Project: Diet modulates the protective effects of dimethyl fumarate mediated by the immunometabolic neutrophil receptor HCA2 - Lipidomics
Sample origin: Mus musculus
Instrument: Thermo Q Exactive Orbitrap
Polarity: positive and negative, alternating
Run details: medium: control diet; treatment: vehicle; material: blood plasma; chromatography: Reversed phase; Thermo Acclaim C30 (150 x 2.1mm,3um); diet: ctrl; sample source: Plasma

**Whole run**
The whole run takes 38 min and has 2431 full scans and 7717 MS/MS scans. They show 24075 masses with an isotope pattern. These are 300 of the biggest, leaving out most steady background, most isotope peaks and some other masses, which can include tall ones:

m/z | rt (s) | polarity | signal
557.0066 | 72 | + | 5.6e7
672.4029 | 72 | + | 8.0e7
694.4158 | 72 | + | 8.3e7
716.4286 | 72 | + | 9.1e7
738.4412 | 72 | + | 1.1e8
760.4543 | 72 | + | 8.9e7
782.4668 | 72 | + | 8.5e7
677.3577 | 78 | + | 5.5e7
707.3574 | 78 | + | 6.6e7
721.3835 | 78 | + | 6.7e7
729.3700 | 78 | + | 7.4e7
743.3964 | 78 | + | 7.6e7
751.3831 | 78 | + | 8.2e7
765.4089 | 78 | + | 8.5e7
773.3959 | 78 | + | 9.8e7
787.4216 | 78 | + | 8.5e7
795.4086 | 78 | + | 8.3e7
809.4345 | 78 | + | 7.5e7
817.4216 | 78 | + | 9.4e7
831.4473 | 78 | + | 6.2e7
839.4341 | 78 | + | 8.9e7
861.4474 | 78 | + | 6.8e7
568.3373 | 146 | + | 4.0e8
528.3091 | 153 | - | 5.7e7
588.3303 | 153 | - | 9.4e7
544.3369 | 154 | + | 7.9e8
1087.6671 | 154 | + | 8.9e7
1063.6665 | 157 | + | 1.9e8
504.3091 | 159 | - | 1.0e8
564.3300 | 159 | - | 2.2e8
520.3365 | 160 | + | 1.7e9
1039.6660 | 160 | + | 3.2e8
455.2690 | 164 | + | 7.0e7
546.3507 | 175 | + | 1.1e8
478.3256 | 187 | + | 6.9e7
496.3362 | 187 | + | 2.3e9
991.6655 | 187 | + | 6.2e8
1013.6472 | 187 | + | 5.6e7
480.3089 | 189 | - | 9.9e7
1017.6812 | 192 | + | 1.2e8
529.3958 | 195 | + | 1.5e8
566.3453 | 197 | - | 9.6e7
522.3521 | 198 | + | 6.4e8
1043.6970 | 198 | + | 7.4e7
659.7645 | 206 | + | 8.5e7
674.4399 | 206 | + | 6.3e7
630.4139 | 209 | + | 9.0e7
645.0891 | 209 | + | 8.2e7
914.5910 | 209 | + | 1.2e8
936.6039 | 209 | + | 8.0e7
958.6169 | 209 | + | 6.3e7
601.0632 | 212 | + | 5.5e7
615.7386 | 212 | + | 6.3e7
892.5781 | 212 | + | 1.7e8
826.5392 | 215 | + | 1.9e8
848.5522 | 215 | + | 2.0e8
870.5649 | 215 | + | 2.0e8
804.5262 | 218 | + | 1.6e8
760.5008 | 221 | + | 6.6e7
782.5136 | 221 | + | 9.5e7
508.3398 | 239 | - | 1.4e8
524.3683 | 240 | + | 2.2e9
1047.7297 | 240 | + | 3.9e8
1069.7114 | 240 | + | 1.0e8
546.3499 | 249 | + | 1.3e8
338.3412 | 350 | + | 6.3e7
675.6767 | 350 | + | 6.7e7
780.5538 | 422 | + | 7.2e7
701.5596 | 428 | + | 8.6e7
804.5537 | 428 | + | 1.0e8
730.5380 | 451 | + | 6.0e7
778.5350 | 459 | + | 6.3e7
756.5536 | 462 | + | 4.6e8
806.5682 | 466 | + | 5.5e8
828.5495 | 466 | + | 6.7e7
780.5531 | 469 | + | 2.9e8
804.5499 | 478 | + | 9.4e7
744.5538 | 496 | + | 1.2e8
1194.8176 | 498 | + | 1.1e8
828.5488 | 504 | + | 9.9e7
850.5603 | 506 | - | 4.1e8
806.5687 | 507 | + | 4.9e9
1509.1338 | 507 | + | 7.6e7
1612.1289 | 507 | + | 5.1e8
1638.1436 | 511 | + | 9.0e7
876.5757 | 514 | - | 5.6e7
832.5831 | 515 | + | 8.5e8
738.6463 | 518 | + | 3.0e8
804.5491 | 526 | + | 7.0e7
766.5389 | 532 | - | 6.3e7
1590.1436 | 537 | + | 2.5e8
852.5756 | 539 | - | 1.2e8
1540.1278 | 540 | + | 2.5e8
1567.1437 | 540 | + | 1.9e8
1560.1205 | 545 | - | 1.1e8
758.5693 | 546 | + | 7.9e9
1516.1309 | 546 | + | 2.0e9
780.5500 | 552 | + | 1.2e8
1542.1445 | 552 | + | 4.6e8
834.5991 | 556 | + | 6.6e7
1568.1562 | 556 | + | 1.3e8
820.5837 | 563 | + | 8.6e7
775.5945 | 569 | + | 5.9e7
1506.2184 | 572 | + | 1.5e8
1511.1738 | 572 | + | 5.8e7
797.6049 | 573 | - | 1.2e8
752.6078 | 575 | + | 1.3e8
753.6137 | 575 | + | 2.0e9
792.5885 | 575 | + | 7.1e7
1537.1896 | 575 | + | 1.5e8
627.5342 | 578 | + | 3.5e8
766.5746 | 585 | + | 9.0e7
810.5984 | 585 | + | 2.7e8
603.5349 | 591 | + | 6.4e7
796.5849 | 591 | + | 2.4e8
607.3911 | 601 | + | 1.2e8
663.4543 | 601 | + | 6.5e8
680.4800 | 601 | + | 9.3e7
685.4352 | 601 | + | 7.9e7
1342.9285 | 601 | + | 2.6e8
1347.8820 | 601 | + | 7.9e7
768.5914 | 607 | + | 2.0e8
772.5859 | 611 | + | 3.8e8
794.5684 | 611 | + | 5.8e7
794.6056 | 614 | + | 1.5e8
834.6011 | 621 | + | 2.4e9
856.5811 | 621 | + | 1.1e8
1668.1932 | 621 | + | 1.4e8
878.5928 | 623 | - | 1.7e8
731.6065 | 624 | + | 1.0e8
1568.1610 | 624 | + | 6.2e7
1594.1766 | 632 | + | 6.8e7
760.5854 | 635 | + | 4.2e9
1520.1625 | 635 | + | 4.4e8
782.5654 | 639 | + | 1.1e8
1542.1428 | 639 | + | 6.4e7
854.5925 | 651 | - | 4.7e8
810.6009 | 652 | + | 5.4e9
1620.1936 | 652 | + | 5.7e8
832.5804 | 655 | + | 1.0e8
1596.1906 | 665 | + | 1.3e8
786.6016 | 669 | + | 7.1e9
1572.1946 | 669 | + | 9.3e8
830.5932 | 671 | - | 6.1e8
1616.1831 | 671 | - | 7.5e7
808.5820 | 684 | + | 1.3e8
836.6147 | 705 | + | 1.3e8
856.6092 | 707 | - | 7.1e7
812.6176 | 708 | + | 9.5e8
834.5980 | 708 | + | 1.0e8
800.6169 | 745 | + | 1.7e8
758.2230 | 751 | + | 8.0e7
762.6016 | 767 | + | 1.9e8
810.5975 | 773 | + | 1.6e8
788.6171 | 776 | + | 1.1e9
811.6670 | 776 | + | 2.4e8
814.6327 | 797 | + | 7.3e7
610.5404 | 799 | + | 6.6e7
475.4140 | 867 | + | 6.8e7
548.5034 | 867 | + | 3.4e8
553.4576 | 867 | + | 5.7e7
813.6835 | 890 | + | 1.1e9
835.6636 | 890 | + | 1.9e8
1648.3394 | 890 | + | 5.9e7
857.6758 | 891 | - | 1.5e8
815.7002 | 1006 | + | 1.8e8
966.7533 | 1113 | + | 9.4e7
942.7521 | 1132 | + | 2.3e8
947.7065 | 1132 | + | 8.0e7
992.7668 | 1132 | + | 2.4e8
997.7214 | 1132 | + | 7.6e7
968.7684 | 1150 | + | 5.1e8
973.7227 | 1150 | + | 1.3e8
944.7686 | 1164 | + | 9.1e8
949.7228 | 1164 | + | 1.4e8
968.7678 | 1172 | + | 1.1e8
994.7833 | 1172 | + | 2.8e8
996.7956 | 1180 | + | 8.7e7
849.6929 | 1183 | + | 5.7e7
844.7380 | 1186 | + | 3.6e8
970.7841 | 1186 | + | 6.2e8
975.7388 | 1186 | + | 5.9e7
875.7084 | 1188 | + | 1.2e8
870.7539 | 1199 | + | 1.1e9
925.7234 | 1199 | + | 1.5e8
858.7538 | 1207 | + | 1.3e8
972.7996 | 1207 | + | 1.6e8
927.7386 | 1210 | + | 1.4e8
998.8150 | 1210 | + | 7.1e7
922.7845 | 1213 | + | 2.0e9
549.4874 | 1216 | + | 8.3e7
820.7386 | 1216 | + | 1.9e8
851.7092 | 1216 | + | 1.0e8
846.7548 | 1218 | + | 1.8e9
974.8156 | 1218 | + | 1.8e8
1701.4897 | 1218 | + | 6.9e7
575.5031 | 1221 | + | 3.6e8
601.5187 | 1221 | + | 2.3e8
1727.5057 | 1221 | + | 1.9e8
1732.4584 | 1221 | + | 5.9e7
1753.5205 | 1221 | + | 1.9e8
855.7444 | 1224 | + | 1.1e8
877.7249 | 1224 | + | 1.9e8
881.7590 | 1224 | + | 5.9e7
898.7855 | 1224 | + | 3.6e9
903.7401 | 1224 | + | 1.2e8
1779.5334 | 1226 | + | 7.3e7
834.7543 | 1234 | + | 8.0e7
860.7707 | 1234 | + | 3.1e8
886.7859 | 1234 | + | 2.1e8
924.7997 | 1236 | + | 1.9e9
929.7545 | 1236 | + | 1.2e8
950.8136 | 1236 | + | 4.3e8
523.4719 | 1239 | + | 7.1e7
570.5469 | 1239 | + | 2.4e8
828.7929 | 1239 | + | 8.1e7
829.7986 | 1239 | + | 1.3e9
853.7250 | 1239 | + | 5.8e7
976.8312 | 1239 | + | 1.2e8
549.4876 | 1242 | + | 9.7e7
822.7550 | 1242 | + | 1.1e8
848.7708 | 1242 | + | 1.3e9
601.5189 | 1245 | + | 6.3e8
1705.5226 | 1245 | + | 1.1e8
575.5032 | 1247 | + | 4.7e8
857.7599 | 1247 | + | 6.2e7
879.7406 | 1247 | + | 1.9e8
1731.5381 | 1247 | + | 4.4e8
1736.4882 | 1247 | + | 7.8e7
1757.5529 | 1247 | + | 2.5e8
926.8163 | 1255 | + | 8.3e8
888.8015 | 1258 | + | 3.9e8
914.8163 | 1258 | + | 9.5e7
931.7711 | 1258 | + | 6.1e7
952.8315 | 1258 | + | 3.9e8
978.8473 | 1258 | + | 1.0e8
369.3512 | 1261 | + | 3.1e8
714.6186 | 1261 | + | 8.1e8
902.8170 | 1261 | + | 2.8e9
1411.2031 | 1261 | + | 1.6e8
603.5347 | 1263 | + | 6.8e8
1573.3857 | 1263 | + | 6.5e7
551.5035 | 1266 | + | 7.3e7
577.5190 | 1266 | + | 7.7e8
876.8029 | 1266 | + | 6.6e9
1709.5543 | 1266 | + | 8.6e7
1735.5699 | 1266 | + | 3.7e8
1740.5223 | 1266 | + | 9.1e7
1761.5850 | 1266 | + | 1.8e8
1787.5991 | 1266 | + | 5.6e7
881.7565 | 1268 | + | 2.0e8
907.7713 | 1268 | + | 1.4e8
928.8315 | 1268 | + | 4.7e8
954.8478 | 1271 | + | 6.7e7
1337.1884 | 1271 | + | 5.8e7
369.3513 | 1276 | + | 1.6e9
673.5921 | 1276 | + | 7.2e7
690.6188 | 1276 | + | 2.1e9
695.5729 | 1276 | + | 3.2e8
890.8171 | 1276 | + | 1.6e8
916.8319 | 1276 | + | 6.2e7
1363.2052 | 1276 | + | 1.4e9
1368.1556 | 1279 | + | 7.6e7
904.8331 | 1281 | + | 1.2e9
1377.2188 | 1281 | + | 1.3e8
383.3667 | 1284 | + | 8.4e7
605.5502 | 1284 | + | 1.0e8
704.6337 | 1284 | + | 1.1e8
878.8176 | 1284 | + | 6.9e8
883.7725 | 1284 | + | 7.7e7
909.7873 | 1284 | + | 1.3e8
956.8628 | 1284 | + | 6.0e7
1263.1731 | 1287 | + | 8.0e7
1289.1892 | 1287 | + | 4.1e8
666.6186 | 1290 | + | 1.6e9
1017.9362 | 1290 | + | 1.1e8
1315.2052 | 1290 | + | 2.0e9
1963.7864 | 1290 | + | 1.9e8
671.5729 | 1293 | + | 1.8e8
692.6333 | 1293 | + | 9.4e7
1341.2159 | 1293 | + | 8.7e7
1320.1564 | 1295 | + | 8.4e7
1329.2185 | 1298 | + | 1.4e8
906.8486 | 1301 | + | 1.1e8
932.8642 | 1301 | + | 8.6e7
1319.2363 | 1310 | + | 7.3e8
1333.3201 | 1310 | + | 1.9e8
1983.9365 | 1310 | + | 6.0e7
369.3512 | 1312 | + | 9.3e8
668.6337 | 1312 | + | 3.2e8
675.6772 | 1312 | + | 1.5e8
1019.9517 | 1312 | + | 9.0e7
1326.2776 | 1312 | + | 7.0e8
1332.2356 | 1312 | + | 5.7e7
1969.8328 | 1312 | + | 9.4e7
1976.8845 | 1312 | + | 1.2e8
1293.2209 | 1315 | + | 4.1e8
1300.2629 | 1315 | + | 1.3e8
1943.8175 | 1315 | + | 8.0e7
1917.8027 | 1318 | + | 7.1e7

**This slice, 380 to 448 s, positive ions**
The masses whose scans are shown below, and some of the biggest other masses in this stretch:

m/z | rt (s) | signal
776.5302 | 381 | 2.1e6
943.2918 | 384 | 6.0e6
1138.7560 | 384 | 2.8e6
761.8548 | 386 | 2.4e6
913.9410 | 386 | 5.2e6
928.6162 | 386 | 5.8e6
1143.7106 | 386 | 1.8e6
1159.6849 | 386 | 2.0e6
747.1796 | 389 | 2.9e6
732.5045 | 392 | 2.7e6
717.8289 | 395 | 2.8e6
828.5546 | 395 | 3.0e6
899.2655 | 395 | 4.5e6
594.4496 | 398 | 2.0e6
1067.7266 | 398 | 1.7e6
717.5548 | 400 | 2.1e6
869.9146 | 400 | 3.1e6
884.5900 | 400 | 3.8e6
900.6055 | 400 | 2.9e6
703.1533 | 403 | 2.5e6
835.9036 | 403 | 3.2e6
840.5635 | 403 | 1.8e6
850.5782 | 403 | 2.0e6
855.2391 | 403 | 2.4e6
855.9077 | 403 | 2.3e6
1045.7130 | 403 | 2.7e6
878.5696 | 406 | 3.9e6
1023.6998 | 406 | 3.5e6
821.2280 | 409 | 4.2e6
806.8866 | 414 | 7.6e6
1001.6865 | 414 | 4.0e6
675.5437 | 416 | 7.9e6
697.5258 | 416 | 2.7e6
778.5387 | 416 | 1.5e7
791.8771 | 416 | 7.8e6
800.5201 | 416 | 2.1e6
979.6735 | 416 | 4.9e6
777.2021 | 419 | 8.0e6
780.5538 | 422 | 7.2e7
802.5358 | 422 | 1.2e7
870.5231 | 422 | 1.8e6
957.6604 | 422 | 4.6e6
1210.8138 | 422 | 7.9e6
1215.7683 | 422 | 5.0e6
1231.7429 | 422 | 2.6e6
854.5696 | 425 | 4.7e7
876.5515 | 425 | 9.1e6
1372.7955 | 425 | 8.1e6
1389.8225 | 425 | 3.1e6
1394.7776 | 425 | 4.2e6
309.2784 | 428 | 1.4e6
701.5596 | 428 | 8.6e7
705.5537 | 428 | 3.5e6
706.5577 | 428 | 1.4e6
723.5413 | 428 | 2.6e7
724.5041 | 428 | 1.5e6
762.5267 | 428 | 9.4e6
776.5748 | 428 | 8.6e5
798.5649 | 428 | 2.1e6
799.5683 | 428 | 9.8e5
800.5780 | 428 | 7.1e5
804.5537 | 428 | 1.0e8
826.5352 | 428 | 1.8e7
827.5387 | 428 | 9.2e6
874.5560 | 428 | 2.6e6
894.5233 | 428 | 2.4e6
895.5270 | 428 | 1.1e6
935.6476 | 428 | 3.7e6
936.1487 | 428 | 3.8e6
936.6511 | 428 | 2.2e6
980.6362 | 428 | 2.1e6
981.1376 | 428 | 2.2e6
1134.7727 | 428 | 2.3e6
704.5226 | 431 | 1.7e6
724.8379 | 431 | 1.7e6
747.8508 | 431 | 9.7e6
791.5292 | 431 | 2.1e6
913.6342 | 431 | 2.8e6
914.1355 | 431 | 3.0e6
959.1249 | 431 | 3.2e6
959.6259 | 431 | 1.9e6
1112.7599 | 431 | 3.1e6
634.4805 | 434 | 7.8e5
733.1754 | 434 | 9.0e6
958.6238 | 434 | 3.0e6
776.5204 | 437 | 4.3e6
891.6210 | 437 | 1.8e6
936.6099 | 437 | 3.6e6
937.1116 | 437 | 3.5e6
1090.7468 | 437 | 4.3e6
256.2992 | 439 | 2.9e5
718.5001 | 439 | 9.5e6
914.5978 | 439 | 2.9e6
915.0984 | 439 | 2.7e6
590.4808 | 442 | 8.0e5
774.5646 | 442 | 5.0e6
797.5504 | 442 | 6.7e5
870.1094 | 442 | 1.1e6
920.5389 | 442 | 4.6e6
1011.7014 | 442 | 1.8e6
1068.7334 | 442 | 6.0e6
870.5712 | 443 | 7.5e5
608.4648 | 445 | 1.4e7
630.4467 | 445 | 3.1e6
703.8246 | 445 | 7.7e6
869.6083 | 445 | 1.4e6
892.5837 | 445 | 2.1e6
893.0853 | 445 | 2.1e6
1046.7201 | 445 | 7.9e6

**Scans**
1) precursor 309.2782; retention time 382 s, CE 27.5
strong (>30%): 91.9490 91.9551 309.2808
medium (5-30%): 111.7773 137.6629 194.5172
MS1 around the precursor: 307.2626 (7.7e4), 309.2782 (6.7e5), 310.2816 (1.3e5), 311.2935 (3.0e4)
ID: Tentative composition C20H37O2+. Possibly formed in the source. Much of the strong signal is not assigned to this ion.

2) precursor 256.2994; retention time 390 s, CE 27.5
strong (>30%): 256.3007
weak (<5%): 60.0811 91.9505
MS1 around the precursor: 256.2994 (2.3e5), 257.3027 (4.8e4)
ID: Ion formula C17H38N+; adduct and structure open.

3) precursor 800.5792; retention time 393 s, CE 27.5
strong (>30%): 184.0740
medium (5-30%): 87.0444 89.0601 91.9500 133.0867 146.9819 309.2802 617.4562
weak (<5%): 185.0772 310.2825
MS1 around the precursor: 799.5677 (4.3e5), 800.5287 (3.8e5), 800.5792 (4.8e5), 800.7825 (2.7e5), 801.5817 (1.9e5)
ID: Tentatively the lipid PC 36:3;O (C44H82NO9P, [M+H]+). A better scan would help confirm this. The spectrum may be mixed.
Annotated peaks:
  87.0444: C4H7O2+
  184.0740: C5H15NO4P+
  309.2802: C20H37O2+
  617.4562: C34H66O7P+

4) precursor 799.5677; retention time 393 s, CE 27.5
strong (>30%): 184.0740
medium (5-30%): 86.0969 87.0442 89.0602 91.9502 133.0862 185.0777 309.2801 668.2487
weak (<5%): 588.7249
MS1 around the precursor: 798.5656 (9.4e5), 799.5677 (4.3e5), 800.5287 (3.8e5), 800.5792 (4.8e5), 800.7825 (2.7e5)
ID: Likely the lipid PC 36:4;O (C44H80NO9P, [M+H]+). What was isolated is the M+1 isotope of that ion.

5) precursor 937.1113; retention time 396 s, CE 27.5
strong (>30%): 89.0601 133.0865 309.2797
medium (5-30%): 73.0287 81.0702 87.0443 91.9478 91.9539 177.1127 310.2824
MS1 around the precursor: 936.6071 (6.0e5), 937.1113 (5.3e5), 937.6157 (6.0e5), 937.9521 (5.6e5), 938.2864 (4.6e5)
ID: By mass alone: 89.0601 C4H9O2+, 87.0443 C4H7O2+, 81.0702 C6H9+, 73.0287 C3H5O2+. Possible markers: 89.0601 (polyethylene glycol unit). Formula: undetermined. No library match.

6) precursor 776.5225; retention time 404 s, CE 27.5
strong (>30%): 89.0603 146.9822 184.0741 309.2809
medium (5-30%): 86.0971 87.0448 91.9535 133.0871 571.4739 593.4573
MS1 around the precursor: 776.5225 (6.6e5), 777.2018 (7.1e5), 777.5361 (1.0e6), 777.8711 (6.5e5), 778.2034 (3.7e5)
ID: C44H75NO8P+; most likely C44H74NO8P as [M+H]+. No structure assigned. A better scan would help confirm this.
Annotated peaks:
  86.0971: C5H12N+
  87.0448: C4H7O2+
  184.0741: C5H15NO4P+
  309.2809: C20H37O2+
  571.4739: C37H63O4+

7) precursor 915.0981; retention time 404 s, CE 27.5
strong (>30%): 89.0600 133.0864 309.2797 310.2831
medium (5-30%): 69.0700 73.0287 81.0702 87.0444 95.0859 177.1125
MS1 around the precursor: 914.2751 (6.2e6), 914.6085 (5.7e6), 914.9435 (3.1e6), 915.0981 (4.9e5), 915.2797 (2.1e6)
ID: By mass alone: 95.0859 C7H11+, 89.0600 C4H9O2+, 87.0444 C4H7O2+, 81.0702 C6H9+, 73.0287 C3H5O2+, 69.0700 C5H9+. Possible markers: 89.0600 (polyethylene glycol unit). Formula: undetermined. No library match. The spectrum may be mixed.

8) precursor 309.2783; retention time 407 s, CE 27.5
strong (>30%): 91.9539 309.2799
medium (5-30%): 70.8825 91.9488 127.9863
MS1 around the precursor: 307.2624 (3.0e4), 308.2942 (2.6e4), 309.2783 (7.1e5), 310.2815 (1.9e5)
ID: Tentative composition C20H37O2+.

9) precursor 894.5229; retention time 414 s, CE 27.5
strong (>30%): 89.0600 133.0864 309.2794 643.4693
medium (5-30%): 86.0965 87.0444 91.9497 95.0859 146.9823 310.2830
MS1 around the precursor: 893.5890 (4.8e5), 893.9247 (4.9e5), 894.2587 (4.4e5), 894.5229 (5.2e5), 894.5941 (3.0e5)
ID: By mass alone: 95.0859 C7H11+, 89.0600 C4H9O2+, 87.0444 C4H7O2+, 86.0965 C5H12N+. Possible markers: 89.0600 (polyethylene glycol unit), 86.0965 (leucine or isoleucine immonium). Formula: undetermined. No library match. The spectrum may be mixed.

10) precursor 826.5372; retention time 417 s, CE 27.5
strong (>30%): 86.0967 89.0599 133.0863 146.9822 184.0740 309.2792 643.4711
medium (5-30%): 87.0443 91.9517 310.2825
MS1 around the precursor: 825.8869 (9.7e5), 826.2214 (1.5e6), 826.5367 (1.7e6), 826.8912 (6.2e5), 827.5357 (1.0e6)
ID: [M+Na]+ of PC 38:7, C46H78NO8P. Another ion of the same compound would help confirm this.
Annotated peaks:
  86.0967: C5H12N+
  87.0443: C4H7O2+
  146.9822: C2H5NaO4P+

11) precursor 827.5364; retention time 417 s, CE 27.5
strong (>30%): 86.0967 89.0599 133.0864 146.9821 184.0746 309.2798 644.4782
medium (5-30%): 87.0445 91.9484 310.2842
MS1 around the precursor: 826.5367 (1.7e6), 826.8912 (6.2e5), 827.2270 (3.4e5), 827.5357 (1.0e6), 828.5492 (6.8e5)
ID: Likely the lipid PC 38:7 (C46H78NO8P, [M+Na]+). What was isolated is the M+1 isotope of that ion.

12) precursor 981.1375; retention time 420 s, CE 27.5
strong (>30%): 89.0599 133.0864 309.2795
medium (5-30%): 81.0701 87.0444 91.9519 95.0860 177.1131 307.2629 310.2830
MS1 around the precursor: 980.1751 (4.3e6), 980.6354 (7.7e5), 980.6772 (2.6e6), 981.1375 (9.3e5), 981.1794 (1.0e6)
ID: By mass alone: 95.0860 C7H11+, 89.0599 C4H9O2+, 87.0444 C4H7O2+, 81.0701 C6H9+. Possible markers: 89.0599 (polyethylene glycol unit). Formula: undetermined. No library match. The spectrum may be mixed.

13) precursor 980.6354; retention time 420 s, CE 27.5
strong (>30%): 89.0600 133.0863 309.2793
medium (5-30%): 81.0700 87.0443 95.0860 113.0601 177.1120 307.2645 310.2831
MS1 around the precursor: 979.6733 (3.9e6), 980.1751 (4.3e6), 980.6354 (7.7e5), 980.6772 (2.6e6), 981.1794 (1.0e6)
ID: By mass alone: 95.0860 C7H11+, 89.0600 C4H9O2+, 87.0443 C4H7O2+, 81.0700 C6H9+. Possible markers: 89.0600 (polyethylene glycol unit). Formula: undetermined. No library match. The spectrum may be mixed.

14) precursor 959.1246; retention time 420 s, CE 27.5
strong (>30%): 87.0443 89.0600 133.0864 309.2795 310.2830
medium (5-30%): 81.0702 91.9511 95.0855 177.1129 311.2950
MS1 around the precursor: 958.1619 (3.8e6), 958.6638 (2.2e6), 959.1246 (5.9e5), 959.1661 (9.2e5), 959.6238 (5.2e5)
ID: By mass alone: 95.0855 C7H11+, 89.0600 C4H9O2+, 87.0443 C4H7O2+, 81.0702 C6H9+. Possible markers: 89.0600 (polyethylene glycol unit). Formula: undetermined. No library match. The spectrum may be mixed.

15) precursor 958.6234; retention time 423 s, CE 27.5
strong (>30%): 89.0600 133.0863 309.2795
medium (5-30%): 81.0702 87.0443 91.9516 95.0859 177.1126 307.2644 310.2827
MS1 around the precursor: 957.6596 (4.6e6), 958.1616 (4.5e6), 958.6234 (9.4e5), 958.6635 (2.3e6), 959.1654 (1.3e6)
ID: By mass alone: 95.0859 C7H11+, 89.0600 C4H9O2+, 87.0443 C4H7O2+, 81.0702 C6H9+. Possible markers: 89.0600 (polyethylene glycol unit). Formula: undetermined. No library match. The spectrum may be mixed.

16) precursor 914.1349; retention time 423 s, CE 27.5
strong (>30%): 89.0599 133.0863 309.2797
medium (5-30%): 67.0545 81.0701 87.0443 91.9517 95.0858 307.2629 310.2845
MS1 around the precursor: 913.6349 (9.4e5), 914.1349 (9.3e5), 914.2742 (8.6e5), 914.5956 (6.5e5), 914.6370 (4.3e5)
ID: By mass alone: 95.0858 C7H11+, 89.0599 C4H9O2+, 87.0443 C4H7O2+, 81.0701 C6H9+, 67.0545 C5H7+. Possible markers: 89.0599 (polyethylene glycol unit). Formula: undetermined. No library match. The spectrum may be mixed.

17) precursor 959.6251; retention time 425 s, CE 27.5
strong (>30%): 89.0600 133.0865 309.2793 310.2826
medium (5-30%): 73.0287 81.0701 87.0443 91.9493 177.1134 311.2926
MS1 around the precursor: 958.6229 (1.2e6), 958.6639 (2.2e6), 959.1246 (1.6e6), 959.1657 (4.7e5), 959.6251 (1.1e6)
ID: By mass alone: 89.0600 C4H9O2+, 87.0443 C4H7O2+, 81.0701 C6H9+, 73.0287 C3H5O2+. Possible markers: 89.0600 (polyethylene glycol unit). Formula: undetermined. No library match.

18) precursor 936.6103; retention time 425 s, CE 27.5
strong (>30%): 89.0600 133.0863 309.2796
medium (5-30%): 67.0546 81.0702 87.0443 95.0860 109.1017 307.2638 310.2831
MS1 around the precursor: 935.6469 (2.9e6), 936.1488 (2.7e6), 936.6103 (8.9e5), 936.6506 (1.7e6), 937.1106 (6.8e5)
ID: By mass alone: 109.1017 C8H13+, 95.0860 C7H11+, 89.0600 C4H9O2+, 87.0443 C4H7O2+, 81.0702 C6H9+, 67.0546 C5H7+. Possible markers: 89.0600 (polyethylene glycol unit). Formula: undetermined. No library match. The spectrum may be mixed.

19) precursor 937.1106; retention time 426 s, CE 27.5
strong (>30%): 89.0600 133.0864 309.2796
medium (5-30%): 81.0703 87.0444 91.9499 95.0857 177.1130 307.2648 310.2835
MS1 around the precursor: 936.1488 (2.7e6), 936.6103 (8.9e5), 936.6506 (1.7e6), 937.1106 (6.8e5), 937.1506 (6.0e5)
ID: By mass alone: 95.0857 C7H11+, 89.0600 C4H9O2+, 87.0444 C4H7O2+, 81.0703 C6H9+. Possible markers: 89.0600 (polyethylene glycol unit). Formula: undetermined. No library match. The spectrum may be mixed.

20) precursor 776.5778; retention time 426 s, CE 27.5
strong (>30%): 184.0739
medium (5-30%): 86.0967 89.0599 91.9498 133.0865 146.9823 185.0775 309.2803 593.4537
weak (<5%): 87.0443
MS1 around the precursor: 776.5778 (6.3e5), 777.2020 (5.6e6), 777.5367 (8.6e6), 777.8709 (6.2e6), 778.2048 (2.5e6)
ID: Likely the lipid SM 40:7;O2 (C45H79N2O6P, [M+H]+). What was isolated is the M+1 isotope of that ion. The spectrum may be mixed.

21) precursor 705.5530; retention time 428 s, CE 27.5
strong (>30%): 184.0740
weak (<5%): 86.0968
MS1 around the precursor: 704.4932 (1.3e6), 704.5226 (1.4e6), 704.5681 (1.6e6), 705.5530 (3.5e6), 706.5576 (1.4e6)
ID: C38H78N2O7P+; most likely C38H77N2O7P as [M+H]+. No structure assigned.
Annotated peaks:
  184.0740: C5H15NO4P+

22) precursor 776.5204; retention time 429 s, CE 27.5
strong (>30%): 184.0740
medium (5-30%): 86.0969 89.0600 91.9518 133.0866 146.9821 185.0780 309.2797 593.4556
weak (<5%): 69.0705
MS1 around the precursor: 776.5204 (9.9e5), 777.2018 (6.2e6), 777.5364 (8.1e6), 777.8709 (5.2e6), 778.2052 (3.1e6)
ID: Tentative composition C42H76NNaO8P+. Likely class: Glycerophospholipids. A better scan would help confirm this. The spectrum may be mixed.
Annotated peaks:
  86.0969: C5H12N+
  146.9821: C2H5NaO4P+

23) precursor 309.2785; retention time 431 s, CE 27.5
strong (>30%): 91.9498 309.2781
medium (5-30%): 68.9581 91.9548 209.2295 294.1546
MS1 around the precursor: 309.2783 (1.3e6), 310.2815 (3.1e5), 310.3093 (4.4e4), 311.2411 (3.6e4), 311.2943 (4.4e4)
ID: Tentative composition C20H37O2+.

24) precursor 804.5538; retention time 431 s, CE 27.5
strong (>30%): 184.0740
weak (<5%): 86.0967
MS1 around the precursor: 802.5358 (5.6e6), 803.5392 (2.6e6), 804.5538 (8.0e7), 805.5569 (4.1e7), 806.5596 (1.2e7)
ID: This mass peaks at the same time as that of scan 10, and the two masses fit one molecule, C46H78NO8P, as [M+Na]+ there and [M+H]+ here. [M+H]+ of PC 38:7, C46H78NO8P.
Annotated peaks:
  86.0967: C5H12N+
  184.0740: C5H15NO4P+

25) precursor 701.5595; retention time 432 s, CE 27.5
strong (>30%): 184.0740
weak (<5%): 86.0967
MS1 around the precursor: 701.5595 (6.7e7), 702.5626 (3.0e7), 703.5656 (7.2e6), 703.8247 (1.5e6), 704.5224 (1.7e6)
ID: sphingomyelin; SM 34:2;O2; C39H77N2O6P; [M+H]+.
Annotated peaks:
  184.0740: C5H15NO4P+

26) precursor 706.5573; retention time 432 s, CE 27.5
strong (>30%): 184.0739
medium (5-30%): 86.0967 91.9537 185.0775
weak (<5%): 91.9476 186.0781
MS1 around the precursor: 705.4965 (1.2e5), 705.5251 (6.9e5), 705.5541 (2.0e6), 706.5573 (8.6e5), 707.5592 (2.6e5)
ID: Tentatively the lipid SM 33:1;O3 (C38H77N2O7P, [M+H]+). What was isolated is the M+1 isotope of that ion.

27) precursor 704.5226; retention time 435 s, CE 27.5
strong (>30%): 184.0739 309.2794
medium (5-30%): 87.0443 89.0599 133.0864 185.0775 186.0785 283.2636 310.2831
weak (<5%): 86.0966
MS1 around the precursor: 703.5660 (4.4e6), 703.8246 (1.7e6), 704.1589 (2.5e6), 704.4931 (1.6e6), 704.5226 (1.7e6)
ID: [M+H]+ of PC 30:1, C38H74NO8P. A better scan would help confirm this. The spectrum may be mixed.
Annotated peaks:
  86.0966: C5H12N+
  87.0443: C4H7O2+
  184.0739: C5H15NO4P+
  283.2636: C18H35O2+
  309.2794: C20H37O2+

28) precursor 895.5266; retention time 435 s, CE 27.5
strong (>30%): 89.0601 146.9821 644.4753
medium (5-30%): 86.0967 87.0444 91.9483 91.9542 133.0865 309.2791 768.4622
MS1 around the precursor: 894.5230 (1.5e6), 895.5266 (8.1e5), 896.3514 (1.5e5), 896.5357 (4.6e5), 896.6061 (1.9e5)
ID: By mass alone: 89.0601 C4H9O2+, 87.0444 C4H7O2+, 86.0967 C5H12N+. Possible markers: 89.0601 (polyethylene glycol unit), 86.0967 (leucine or isoleucine immonium). Formula: undetermined. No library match.

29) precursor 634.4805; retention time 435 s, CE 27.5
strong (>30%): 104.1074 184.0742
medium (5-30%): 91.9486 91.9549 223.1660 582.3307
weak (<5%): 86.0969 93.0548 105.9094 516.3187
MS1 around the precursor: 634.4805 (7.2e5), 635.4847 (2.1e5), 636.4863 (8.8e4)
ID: C34H69NO7P+; most likely C34H68NO7P as [M+H]+. No structure assigned.
Annotated peaks:
  86.0969: C5H12N+
  93.0548: C3H9O3+
  104.1074: C5H14NO+
  184.0742: C5H15NO4P+

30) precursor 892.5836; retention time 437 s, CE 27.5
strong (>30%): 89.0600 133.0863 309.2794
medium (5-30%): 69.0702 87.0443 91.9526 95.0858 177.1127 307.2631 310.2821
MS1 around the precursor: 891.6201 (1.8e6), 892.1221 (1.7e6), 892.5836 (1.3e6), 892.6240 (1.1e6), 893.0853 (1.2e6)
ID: By mass alone: 95.0858 C7H11+, 89.0600 C4H9O2+, 87.0443 C4H7O2+, 69.0702 C5H9+. Possible markers: 89.0600 (polyethylene glycol unit). Formula: undetermined. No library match. The spectrum may be mixed.

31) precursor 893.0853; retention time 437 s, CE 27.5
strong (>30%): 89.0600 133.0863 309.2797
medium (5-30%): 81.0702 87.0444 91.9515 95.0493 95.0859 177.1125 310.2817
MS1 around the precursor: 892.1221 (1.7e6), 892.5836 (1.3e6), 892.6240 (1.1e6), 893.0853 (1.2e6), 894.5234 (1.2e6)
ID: By mass alone: 95.0859 C7H11+, 89.0600 C4H9O2+, 87.0444 C4H7O2+, 81.0702 C6H9+. Possible markers: 89.0600 (polyethylene glycol unit). Formula: undetermined. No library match. The spectrum may be mixed.

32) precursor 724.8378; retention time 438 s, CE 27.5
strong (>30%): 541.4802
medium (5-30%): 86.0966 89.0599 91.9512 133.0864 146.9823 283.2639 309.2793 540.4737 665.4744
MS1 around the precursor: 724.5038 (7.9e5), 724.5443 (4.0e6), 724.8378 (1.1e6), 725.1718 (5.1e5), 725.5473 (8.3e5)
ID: By mass alone: 89.0599 C4H9O2+, 86.0966 C5H12N+. Possible markers: 89.0599 (polyethylene glycol unit), 86.0966 (leucine or isoleucine immonium). Formula: undetermined. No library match. The spectrum may be mixed.

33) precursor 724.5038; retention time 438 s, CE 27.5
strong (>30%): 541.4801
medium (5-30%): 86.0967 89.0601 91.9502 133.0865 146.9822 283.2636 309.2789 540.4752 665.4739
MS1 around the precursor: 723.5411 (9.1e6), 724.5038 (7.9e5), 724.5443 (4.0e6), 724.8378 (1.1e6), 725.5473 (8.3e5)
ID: By mass alone: 89.0601 C4H9O2+, 86.0967 C5H12N+. Formula: undetermined. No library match. The spectrum may be mixed.

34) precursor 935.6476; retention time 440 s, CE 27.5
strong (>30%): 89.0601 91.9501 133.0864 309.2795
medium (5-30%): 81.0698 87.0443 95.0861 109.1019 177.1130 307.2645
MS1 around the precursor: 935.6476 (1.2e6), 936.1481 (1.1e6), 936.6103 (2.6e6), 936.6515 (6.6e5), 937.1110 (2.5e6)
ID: By mass alone: 109.1019 C8H13+, 95.0861 C7H11+, 89.0601 C4H9O2+, 87.0443 C4H7O2+, 81.0698 C6H9+. Possible markers: 89.0601 (polyethylene glycol unit). Formula: undetermined. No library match.

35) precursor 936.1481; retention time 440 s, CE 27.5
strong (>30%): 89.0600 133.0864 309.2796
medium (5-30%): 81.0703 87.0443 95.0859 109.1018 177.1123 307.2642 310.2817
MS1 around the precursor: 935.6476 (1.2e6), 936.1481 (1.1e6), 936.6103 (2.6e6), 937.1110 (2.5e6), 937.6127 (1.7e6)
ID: By mass alone: 109.1018 C8H13+, 95.0859 C7H11+, 89.0600 C4H9O2+, 87.0443 C4H7O2+, 81.0703 C6H9+. Possible markers: 89.0600 (polyethylene glycol unit). Formula: undetermined. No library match. The spectrum may be mixed.

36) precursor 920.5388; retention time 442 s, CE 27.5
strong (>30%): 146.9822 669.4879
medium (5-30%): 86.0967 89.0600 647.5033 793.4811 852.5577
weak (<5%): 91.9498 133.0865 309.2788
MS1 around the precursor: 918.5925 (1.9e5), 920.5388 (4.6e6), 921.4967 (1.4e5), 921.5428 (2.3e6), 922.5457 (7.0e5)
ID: By mass alone: 89.0600 C4H9O2+, 86.0967 C5H12N+. Possible markers: 86.0967 (leucine or isoleucine immonium). Formula: undetermined. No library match.

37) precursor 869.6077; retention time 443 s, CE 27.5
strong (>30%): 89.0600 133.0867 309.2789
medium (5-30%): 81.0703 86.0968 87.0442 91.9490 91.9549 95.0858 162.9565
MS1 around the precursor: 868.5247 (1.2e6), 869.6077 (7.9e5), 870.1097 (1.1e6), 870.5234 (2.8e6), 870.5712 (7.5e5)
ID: By mass alone: 95.0858 C7H11+, 89.0600 C4H9O2+, 87.0442 C4H7O2+, 86.0968 C5H12N+, 81.0703 C6H9+. Possible markers: 89.0600 (polyethylene glycol unit). Formula: undetermined. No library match. The spectrum may be mixed.

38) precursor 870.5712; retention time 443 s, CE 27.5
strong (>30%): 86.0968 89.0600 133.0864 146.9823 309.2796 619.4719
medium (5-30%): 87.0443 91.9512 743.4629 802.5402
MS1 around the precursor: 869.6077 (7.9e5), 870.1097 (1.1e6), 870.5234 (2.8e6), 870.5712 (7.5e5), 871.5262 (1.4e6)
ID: By mass alone: 89.0600 C4H9O2+, 87.0443 C4H7O2+, 86.0968 C5H12N+. Possible markers: 89.0600 (polyethylene glycol unit). Formula: undetermined. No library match. The spectrum may be mixed.

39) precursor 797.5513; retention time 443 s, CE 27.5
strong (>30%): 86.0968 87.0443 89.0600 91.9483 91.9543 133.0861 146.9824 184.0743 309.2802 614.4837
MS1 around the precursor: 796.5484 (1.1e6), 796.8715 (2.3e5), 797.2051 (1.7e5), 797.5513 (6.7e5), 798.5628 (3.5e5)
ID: By mass alone: 89.0600 C4H9O2+, 87.0443 C4H7O2+, 86.0968 C5H12N+. Possible markers: 89.0600 (polyethylene glycol unit). Formula: undetermined. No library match.

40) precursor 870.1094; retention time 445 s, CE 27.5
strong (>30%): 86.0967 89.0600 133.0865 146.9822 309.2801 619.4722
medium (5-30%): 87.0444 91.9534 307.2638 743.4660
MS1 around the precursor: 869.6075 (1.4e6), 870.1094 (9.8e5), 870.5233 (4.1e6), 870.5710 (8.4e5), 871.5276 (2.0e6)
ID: By mass alone: 89.0600 C4H9O2+, 87.0444 C4H7O2+, 86.0967 C5H12N+. Possible markers: 89.0600 (polyethylene glycol unit), 86.0967 (leucine or isoleucine immonium). Formula: undetermined. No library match. The spectrum may be mixed.

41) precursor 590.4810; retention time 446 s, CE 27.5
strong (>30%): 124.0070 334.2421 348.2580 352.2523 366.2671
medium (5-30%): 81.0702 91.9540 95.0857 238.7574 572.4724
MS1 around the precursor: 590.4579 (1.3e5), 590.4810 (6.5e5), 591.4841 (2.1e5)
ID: Level 3: C33H67NO5S | [M+H]+ | CCCCCCCCCCCCCCCC(O)C(CS(=O)(=O)O)NC(=O)CCCCCCCCCCCCCC or isomer Chain isomers are possible.
Annotated peaks:
  81.0702: C6H9+
  95.0857: C7H11+
  124.0070: C2H6NO3S+
  334.2421: C17H36NO3S+
  348.2580: C18H38NO3S+
  352.2523: C17H38NO4S+
  366.2671: C18H40NO4S+
  572.4724: C33H66NO4S+ (loss of H2O)

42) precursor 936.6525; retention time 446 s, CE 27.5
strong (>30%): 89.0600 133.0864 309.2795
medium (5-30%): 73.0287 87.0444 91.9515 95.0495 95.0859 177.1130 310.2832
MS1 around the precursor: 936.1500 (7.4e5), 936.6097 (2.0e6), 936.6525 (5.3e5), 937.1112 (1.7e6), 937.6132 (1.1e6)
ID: By mass alone: 95.0859 C7H11+, 89.0600 C4H9O2+, 87.0444 C4H7O2+, 73.0287 C3H5O2+. Possible markers: 89.0600 (polyethylene glycol unit). Formula: undetermined. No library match. The spectrum may be mixed.

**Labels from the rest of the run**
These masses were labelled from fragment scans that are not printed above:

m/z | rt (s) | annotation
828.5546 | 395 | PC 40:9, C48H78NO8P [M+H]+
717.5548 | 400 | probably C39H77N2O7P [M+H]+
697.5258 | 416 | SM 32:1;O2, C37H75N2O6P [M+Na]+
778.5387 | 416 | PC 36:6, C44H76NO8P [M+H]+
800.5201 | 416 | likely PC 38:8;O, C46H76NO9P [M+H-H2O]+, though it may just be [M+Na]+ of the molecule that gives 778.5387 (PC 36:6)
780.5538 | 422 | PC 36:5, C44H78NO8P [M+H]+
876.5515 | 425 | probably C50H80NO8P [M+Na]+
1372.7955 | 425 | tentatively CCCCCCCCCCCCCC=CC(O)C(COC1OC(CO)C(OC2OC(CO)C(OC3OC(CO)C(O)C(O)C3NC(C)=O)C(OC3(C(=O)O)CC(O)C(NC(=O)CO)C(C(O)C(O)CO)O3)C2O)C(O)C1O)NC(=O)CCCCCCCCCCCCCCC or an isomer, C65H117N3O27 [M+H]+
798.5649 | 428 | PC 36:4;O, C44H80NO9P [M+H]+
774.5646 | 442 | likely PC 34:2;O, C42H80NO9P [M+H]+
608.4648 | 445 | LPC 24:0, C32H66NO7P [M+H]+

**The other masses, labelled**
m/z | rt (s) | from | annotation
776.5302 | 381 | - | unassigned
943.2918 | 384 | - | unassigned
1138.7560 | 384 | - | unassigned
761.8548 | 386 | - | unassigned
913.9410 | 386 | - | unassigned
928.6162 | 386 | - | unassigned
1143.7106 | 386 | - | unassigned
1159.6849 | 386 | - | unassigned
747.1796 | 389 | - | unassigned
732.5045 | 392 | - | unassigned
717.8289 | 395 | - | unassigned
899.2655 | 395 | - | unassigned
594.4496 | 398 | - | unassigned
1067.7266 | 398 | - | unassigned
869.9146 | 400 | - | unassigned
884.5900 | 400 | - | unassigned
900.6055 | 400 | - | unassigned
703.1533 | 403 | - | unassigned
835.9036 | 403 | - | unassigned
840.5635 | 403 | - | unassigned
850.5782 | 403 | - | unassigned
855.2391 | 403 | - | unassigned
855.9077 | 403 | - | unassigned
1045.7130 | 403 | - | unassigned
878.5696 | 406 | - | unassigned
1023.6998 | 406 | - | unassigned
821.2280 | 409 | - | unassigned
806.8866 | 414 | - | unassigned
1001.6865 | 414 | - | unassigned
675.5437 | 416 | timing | probably [M+H]+ of the molecule that gives 697.5258 (SM 32:1;O2)
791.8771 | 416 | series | probably an ethoxylated polymer, in a series with steps of C2H4O
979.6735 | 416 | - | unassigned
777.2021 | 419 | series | probably an ethoxylated polymer, in a series with steps of C2H4O
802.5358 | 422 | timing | probably [M+Na]+ of the molecule that gives 780.5538 (PC 36:5)
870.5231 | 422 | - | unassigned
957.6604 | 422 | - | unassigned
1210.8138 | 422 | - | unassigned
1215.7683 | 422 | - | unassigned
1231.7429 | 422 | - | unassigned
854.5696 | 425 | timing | probably [M+H]+ of the molecule that gives 876.5515 (C50H80NO8P)
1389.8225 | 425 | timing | probably [M+NH4]+ of the molecule that gives 1372.7955 (C65H117N3O27)
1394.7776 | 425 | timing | probably [M+Na]+ of the molecule that gives 1372.7955 (C65H117N3O27)
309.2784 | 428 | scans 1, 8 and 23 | tentatively C20H37O2+ (the spectrum may be mixed)
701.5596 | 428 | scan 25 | SM 34:2;O2, C39H77N2O6P [M+H]+
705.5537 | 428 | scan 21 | probably C38H77N2O7P [M+H]+
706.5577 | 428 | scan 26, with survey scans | probably an isotope peak of 705.5537
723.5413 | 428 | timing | probably [M+Na]+ of the molecule that gives 701.5596 (SM 34:2;O2)
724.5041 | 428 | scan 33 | unassigned
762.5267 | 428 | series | probably an ethoxylated polymer, in a series with steps of C2H4O
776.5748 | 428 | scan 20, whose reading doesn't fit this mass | unassigned
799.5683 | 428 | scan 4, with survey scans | probably an isotope peak of 798.5649
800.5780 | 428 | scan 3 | tentatively PC 36:3;O, C44H82NO9P [M+H]+ (the spectrum may be mixed)
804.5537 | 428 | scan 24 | PC 38:7, C46H78NO8P [M+H]+
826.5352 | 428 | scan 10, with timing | probably [M+Na]+ of the molecule that gives 804.5537 (PC 38:7)
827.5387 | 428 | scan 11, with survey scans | probably an isotope peak of 826.5352
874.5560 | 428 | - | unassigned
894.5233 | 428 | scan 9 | unassigned
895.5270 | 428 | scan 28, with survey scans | probably an isotope peak of 894.5233
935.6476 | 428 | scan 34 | unassigned
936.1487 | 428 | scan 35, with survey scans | probably an isotope peak of 935.6476
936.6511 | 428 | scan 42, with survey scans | probably an isotope peak of 935.6476
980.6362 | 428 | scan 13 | unassigned
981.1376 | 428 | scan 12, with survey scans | probably an isotope peak of 980.6362
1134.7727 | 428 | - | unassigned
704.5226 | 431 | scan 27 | likely PC 30:1, C38H74NO8P [M+H]+ (the spectrum may be mixed)
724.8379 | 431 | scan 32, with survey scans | probably an isotope peak of 724.5041
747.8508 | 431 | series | probably an ethoxylated polymer, in a series with steps of C2H4O
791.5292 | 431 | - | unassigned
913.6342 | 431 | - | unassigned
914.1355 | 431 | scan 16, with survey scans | probably an isotope peak of 913.6342
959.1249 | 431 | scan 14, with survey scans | probably an isotope peak of 958.6238
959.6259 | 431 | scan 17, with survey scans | probably an isotope peak of 958.6238
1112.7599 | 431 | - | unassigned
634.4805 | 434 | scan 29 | probably C34H68NO7P [M+H]+
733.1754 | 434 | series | probably an ethoxylated polymer, in a series with steps of C2H4O
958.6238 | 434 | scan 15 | unassigned
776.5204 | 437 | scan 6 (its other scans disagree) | probably C44H74NO8P [M+H]+
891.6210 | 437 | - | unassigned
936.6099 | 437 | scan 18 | unassigned
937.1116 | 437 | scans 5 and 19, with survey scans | probably an isotope peak of 936.6099
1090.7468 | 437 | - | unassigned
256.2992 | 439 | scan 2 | probably C17H38N+
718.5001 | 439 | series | probably an ethoxylated polymer, in a series with steps of C2H4O
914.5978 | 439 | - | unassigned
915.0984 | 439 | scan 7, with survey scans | probably an isotope peak of 914.5978
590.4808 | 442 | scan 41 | tentatively CCCCCCCCCCCCCCCC(O)C(CS(=O)(=O)O)NC(=O)CCCCCCCCCCCCCC or an isomer, C33H67NO5S [M+H]+
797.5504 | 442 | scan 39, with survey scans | probably an isotope peak of 796.5474
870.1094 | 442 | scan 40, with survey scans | probably an isotope peak of 869.6083
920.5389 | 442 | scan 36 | unassigned
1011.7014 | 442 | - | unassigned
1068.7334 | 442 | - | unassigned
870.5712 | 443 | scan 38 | unassigned
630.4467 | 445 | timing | probably [M+Na]+ of the molecule that gives 608.4648 (LPC 24:0)
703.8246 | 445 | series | probably an ethoxylated polymer, in a series with steps of C2H4O
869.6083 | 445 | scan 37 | unassigned
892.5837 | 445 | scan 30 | unassigned
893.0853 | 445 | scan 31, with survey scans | probably an isotope peak of 892.5837
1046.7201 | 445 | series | probably an ethoxylated polymer, in a series with steps of C2H4O

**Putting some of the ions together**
- At 416 s, 2 masses probably come from one molecule, SM 32:1;O2 (C37H75N2O6P): 697.5258 [M+Na]+ and 675.5437 [M+H]+.
- At 422 s, 2 masses probably come from one molecule, PC 36:5 (C44H78NO8P): 780.5538 [M+H]+ and 802.5358 [M+Na]+.
- At 425 s, 3 masses probably come from one molecule, tentatively CCCCCCCCCCCCCC=CC(O)C(COC1OC(CO)C(OC2OC(CO)C(OC3OC(CO)C(O)C(O)C3NC(C)=O)C(OC3(C(=O)O)CC(O)C(NC(=O)CO)C(C(O)C(O)CO)O3)C2O)C(O)C1O)NC(=O)CCCCCCCCCCCCCCC or an isomer (C65H117N3O27): 1372.7955 [M+H]+, 1394.7776 [M+Na]+ and 1389.8225 [M+NH4]+.
- At 425 s, 2 masses probably come from one molecule, C50H80NO8P: 876.5515 [M+Na]+ and 854.5696 [M+H]+.
- At 428 s, 2 masses probably come from one molecule, PC 38:7 (C46H78NO8P): 804.5537 [M+H]+ and 826.5352 [M+Na]+.
- At 428 s, 2 masses probably come from one molecule, SM 34:2;O2 (C39H77N2O6P): 701.5596 [M+H]+ and 723.5413 [M+Na]+.
- At 445 s, 2 masses probably come from one molecule, LPC 24:0 (C32H66NO7P): 608.4648 [M+H]+ and 630.4467 [M+Na]+.